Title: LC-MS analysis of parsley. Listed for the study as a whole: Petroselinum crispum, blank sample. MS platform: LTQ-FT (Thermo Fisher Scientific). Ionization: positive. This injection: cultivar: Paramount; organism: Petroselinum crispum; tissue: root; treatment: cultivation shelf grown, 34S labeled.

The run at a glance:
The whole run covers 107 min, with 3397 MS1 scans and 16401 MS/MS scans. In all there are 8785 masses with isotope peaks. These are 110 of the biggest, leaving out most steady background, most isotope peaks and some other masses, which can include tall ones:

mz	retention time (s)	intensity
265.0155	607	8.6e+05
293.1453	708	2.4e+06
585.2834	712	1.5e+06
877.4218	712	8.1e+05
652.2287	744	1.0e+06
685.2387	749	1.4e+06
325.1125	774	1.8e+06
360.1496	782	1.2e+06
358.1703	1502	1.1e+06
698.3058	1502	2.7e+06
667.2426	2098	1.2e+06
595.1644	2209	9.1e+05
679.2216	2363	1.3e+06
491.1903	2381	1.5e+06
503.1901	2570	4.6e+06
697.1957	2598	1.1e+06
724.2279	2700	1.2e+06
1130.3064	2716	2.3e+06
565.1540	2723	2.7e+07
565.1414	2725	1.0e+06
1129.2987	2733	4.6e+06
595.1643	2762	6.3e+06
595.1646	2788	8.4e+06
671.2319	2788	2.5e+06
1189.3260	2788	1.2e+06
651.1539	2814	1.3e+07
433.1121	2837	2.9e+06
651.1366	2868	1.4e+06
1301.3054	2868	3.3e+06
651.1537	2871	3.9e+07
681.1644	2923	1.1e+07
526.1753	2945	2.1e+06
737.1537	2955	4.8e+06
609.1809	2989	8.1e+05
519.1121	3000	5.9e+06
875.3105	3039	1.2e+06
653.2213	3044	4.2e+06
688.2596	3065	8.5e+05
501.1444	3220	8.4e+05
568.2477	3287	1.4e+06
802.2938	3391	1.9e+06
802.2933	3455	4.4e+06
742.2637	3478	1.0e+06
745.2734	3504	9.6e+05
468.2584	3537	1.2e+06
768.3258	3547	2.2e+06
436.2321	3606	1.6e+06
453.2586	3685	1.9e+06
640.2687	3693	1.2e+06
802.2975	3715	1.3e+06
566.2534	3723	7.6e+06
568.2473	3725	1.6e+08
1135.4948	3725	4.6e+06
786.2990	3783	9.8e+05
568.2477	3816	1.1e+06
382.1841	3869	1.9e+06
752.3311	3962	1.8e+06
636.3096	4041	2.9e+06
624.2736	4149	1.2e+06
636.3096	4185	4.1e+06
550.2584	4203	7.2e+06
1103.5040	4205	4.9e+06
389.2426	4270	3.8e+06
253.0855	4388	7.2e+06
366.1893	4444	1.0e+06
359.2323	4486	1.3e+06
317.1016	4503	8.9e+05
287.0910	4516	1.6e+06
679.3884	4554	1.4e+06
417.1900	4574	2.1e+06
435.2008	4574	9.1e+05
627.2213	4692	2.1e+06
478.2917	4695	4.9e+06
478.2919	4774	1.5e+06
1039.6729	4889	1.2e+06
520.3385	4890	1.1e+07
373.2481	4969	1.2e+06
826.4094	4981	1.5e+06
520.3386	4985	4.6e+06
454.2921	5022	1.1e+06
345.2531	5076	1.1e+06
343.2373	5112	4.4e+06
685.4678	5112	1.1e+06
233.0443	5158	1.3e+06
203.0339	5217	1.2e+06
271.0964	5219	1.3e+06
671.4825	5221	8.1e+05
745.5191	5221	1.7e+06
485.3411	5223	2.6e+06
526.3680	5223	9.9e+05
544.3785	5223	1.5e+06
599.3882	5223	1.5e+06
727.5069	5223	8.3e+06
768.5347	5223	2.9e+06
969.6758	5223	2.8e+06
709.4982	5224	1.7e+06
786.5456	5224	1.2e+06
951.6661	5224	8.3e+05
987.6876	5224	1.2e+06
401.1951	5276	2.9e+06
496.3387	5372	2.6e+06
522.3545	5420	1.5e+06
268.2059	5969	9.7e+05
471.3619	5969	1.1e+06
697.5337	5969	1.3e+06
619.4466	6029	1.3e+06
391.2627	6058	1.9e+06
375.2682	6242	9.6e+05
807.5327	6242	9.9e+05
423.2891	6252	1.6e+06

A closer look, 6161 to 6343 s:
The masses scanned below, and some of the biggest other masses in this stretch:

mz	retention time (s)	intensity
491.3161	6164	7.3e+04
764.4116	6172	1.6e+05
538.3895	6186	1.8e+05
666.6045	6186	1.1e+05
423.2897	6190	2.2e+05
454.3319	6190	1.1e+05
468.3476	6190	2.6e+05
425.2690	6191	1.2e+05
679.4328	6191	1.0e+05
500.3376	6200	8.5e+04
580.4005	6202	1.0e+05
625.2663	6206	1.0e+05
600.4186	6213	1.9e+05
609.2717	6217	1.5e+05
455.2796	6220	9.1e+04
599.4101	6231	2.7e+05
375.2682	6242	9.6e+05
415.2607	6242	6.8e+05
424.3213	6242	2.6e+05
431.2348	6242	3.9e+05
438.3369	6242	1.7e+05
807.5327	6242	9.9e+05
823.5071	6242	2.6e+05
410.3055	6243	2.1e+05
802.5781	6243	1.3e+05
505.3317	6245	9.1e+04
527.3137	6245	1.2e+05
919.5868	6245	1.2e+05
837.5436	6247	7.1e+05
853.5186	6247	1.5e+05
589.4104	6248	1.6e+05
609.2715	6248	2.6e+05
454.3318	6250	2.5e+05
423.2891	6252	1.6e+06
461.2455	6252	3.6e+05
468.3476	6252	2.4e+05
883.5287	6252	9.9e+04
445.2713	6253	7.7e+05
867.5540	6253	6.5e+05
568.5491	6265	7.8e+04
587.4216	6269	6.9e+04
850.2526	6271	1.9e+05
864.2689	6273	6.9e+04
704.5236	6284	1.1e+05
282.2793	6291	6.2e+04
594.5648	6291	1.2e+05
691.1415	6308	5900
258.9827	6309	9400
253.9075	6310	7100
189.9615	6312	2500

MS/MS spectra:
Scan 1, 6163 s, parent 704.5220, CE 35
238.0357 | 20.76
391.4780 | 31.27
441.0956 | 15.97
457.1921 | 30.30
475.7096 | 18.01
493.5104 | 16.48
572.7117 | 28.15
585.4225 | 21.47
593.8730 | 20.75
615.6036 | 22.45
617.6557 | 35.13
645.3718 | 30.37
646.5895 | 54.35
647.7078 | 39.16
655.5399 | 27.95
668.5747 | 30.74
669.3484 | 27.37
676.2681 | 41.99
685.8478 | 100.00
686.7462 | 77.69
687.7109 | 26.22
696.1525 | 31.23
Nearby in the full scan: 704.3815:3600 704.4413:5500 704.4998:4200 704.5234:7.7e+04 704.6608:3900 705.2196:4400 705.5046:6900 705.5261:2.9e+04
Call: Best ion formula, uncertain: C38H75NO8P+. Much of the strong signal is not assigned to this ion.

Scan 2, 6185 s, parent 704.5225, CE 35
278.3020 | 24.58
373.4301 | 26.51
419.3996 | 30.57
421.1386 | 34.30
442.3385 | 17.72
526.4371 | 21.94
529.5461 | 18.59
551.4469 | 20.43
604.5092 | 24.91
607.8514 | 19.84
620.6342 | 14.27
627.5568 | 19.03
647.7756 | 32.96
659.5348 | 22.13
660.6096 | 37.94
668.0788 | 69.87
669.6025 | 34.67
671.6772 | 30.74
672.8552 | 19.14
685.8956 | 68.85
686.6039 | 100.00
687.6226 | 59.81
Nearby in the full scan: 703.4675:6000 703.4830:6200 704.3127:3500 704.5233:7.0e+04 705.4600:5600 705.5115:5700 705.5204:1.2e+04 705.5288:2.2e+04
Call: Best ion formula, uncertain: C38H75NO8P+. Much of the strong signal is not assigned to this ion.

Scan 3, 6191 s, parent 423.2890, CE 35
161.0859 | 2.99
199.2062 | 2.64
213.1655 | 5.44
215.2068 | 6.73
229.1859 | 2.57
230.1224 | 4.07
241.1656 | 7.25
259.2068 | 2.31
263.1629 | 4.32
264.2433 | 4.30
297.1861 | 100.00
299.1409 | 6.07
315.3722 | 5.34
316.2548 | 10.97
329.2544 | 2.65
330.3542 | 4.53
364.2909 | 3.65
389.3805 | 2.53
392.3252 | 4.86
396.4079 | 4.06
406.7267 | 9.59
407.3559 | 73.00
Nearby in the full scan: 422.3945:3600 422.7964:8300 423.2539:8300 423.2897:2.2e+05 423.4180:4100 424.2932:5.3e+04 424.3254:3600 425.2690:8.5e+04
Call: Best ion formula, uncertain: C28H39O3+.
Peak formulas, by exact mass: 297.1861 = C20H25O2+

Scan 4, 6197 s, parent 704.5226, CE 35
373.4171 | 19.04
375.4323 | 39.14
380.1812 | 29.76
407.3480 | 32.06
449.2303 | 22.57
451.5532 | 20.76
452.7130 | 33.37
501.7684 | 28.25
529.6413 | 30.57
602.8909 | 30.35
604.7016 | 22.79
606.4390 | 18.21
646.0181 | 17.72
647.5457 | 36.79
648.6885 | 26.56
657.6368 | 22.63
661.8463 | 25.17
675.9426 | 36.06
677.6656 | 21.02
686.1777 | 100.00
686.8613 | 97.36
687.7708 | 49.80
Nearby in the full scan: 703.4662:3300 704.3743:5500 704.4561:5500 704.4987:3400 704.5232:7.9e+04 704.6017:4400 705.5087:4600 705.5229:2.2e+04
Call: Best ion formula, uncertain: C38H75NO8P+. Much of the strong signal is not assigned to this ion.

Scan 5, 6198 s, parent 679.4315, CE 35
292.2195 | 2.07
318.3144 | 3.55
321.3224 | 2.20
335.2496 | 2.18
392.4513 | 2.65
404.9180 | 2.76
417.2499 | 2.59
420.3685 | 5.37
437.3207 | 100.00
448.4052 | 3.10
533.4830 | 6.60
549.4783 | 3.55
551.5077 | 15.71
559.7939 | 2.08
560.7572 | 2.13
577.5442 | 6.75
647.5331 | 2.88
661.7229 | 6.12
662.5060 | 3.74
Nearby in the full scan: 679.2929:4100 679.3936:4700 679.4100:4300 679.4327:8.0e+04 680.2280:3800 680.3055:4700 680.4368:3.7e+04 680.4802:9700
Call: Tentative formulas, best first: C40H59N2O7+ 0.14.

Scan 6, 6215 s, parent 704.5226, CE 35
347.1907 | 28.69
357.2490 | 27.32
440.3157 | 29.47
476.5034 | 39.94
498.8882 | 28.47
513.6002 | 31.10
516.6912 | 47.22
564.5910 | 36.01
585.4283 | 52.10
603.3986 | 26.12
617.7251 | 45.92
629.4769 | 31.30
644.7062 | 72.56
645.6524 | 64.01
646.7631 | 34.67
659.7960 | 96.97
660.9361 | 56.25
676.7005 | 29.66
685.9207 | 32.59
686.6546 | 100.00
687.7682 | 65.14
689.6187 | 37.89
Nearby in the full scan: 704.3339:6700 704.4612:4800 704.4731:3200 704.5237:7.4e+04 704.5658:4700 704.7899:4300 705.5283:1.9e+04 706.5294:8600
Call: Best ion formula, uncertain: C38H75NO8P+. Much of the strong signal is not assigned to this ion.

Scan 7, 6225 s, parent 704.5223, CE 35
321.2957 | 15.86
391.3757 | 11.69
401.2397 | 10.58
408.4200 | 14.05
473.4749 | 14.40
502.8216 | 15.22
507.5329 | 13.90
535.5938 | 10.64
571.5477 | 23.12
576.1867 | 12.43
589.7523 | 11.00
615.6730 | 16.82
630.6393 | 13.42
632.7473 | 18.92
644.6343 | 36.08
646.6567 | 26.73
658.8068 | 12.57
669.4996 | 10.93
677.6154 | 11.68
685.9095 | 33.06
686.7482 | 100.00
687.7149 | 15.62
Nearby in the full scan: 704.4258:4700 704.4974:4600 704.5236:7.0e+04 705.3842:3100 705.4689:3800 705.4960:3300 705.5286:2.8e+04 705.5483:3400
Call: Best ion formula, uncertain: C38H75NO8P+. Much of the strong signal is not assigned to this ion.

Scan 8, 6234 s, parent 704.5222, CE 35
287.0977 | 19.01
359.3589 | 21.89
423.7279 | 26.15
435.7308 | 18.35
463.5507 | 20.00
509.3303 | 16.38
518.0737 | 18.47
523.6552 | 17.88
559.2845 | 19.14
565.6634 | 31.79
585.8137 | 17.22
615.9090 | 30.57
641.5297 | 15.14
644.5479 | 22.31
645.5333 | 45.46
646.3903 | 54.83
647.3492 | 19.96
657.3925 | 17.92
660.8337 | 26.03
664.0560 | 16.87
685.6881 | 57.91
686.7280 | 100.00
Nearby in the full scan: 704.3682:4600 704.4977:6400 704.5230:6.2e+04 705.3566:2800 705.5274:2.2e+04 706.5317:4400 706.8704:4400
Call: Best ion formula, uncertain: C38H75NO8P+. Much of the strong signal is not assigned to this ion.

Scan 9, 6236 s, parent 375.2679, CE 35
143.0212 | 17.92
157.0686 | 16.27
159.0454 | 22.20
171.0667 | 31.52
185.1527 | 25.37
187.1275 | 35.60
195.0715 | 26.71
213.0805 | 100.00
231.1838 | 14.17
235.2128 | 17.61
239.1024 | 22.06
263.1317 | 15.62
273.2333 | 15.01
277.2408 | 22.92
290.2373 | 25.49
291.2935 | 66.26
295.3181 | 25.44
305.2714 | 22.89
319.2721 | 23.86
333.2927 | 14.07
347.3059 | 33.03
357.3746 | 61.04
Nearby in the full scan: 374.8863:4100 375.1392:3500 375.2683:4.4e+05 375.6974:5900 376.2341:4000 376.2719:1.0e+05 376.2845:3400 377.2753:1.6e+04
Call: Fragments with one fitting formula: 171.0667 C9H7N4+.

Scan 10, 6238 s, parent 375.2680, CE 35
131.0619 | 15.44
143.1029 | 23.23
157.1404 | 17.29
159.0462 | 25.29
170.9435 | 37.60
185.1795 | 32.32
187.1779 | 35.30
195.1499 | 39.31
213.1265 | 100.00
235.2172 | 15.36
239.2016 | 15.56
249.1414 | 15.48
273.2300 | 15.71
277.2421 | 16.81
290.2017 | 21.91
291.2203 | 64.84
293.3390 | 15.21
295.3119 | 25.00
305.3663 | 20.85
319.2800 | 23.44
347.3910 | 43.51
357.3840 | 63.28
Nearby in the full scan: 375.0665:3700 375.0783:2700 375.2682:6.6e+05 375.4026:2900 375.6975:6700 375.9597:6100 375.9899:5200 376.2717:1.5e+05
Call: Neutral losses: SO3 to 295.3119.

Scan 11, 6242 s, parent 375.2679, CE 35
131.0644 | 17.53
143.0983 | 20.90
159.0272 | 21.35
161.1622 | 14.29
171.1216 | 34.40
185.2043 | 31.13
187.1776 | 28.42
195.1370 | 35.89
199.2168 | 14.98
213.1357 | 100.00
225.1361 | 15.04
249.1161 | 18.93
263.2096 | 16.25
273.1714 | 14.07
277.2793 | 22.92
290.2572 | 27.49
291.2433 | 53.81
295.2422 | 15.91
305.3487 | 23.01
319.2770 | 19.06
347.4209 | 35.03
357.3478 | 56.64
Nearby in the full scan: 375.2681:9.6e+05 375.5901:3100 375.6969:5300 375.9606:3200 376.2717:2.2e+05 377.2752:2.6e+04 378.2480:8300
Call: Unknown.

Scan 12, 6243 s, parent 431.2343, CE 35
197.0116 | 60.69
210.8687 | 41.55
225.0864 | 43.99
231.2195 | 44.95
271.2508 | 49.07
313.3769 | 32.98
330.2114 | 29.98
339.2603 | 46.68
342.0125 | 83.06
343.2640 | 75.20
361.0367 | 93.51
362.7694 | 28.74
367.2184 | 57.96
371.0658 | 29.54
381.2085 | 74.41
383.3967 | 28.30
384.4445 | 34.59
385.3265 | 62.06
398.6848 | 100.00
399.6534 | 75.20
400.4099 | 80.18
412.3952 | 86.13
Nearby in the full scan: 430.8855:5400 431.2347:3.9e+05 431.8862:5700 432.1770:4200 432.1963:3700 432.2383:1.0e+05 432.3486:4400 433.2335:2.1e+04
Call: Neutral losses: CH2O2 + H2O to 367.2184.

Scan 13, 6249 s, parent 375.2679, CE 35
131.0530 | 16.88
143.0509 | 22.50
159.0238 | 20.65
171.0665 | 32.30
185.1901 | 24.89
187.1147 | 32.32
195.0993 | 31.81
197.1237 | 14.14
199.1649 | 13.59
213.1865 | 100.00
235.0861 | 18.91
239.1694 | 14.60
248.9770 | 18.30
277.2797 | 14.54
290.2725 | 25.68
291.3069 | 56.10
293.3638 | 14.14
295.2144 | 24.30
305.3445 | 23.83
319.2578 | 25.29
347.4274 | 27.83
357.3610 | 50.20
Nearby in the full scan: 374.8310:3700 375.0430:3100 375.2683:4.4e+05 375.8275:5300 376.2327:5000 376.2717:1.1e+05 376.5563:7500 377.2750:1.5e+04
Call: Fragments with one fitting formula: 171.0665 C9H7N4+.

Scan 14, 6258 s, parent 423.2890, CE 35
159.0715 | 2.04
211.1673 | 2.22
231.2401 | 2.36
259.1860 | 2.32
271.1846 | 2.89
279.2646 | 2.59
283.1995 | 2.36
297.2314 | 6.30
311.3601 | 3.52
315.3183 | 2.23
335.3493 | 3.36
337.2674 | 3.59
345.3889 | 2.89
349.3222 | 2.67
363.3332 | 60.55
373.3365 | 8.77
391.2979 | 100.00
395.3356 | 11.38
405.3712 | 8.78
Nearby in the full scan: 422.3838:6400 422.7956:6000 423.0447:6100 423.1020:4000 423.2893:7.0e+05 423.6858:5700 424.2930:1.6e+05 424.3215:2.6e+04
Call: Best ion formula, uncertain: C28H39O3+.

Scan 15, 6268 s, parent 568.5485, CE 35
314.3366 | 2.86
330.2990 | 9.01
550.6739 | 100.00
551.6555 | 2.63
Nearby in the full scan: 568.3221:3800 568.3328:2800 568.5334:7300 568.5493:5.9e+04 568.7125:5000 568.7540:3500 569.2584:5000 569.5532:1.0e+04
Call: Likely inorganic or metal-containing ion.

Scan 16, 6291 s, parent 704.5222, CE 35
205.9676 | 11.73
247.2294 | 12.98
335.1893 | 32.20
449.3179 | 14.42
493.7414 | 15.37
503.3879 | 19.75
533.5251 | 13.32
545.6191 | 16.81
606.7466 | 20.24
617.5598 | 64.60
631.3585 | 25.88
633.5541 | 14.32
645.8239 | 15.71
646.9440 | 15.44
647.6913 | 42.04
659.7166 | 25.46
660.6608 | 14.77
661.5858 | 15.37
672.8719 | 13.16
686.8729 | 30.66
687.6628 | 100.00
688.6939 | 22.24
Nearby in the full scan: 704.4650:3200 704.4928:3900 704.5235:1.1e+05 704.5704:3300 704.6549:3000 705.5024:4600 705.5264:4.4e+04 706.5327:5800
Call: Best ion formula, uncertain: C38H75NO8P+. Much of the strong signal is not assigned to this ion.

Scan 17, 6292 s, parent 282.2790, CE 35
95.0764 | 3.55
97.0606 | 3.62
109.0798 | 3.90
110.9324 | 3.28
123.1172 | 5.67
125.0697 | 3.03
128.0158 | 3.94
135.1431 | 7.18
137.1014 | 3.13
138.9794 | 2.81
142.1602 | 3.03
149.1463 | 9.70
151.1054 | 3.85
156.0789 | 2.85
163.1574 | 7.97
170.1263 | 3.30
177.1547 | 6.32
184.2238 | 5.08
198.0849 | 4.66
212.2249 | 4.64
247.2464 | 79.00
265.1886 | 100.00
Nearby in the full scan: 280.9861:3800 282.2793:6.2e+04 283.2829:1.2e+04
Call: Best ion formula, uncertain: C18H36NO+. Much of the strong signal is not assigned to this ion.

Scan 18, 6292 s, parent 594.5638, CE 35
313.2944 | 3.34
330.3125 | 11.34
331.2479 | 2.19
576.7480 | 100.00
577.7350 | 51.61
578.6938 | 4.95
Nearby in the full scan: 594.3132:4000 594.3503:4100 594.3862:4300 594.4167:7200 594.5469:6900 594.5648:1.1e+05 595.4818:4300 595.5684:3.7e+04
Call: Likely inorganic or metal-containing ion. This scan alone may not settle the call.

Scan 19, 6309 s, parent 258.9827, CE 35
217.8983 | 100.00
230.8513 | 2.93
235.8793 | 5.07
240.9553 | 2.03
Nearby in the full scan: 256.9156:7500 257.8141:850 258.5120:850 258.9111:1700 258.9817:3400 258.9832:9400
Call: Best ion formula, uncertain: C7H8BrN4O2+. Much of the strong signal is not assigned to this ion.

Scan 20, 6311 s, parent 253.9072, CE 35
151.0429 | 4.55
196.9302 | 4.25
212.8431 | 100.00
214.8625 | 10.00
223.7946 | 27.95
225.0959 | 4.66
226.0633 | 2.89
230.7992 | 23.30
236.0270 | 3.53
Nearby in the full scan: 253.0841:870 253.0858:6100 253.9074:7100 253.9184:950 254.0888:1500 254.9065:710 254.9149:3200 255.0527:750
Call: Likely inorganic or metal-containing ion.

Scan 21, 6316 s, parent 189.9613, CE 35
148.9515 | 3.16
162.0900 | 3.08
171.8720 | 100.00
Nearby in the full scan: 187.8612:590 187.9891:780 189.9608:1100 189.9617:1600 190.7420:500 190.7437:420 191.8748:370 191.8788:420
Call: Likely inorganic or metal-containing ion. The spectrum may be mixed.

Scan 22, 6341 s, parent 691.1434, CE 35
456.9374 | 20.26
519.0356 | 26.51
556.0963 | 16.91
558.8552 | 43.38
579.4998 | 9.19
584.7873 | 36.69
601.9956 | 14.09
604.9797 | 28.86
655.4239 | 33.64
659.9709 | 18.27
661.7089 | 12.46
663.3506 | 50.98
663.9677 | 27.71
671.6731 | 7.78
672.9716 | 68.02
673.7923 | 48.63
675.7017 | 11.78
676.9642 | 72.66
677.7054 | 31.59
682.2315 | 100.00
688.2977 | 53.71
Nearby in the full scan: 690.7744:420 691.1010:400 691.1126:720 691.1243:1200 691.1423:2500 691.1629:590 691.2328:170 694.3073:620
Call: Likely inorganic or metal-containing ion. The spectrum may be mixed.

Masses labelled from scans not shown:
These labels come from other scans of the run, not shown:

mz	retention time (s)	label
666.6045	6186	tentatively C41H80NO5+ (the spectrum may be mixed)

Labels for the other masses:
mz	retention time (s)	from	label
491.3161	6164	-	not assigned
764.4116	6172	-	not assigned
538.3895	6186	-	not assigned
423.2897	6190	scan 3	tentatively C28H39O3+
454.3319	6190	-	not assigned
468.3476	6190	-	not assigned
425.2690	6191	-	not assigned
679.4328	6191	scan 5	not assigned
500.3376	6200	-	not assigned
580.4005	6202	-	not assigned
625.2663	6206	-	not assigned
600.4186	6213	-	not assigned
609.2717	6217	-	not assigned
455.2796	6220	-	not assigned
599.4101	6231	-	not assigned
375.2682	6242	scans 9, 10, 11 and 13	not assigned
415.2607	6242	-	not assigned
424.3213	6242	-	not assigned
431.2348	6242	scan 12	not assigned
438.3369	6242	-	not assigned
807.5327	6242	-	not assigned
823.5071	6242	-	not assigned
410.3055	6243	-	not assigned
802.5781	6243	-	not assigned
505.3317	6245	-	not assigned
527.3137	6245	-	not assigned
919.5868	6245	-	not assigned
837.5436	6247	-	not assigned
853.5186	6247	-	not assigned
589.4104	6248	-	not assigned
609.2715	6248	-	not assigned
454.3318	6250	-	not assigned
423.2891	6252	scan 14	tentatively C28H39O3+, which with 445.2713, 461.2455, 867.5540 and 883.5287 fits [M+H]+ of C28H38O3
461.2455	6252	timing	probably [M+K]+ of the molecule that gives 423.2891 (tentatively C28H38O3)
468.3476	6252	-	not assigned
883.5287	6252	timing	probably [2M+K]+ of the molecule that gives 423.2891 (tentatively C28H38O3)
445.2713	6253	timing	probably [M+Na]+ of the molecule that gives 423.2891 (tentatively C28H38O3)
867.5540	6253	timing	probably [2M+Na]+ of the molecule that gives 423.2891 (tentatively C28H38O3)
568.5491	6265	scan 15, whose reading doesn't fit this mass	not assigned
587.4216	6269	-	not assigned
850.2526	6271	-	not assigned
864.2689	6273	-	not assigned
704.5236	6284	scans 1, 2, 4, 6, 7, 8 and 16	tentatively C38H75NO8P+ (the spectrum may be mixed)
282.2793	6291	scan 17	tentatively C18H36NO+ (the spectrum may be mixed)
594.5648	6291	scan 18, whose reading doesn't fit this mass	not assigned
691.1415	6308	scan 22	probably an inorganic or metal-containing ion
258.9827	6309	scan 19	tentatively C7H8BrN4O2+ (the spectrum may be mixed)
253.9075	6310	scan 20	probably an inorganic or metal-containing ion
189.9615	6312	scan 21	probably an inorganic or metal-containing ion

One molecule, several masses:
- At 6252 s, 5 masses probably come from one molecule, C28H38O3: 423.2891 [M+H]+, 445.2713 [M+Na]+, 461.2455 [M+K]+, 867.5540 [2M+Na]+ and 883.5287 [2M+K]+.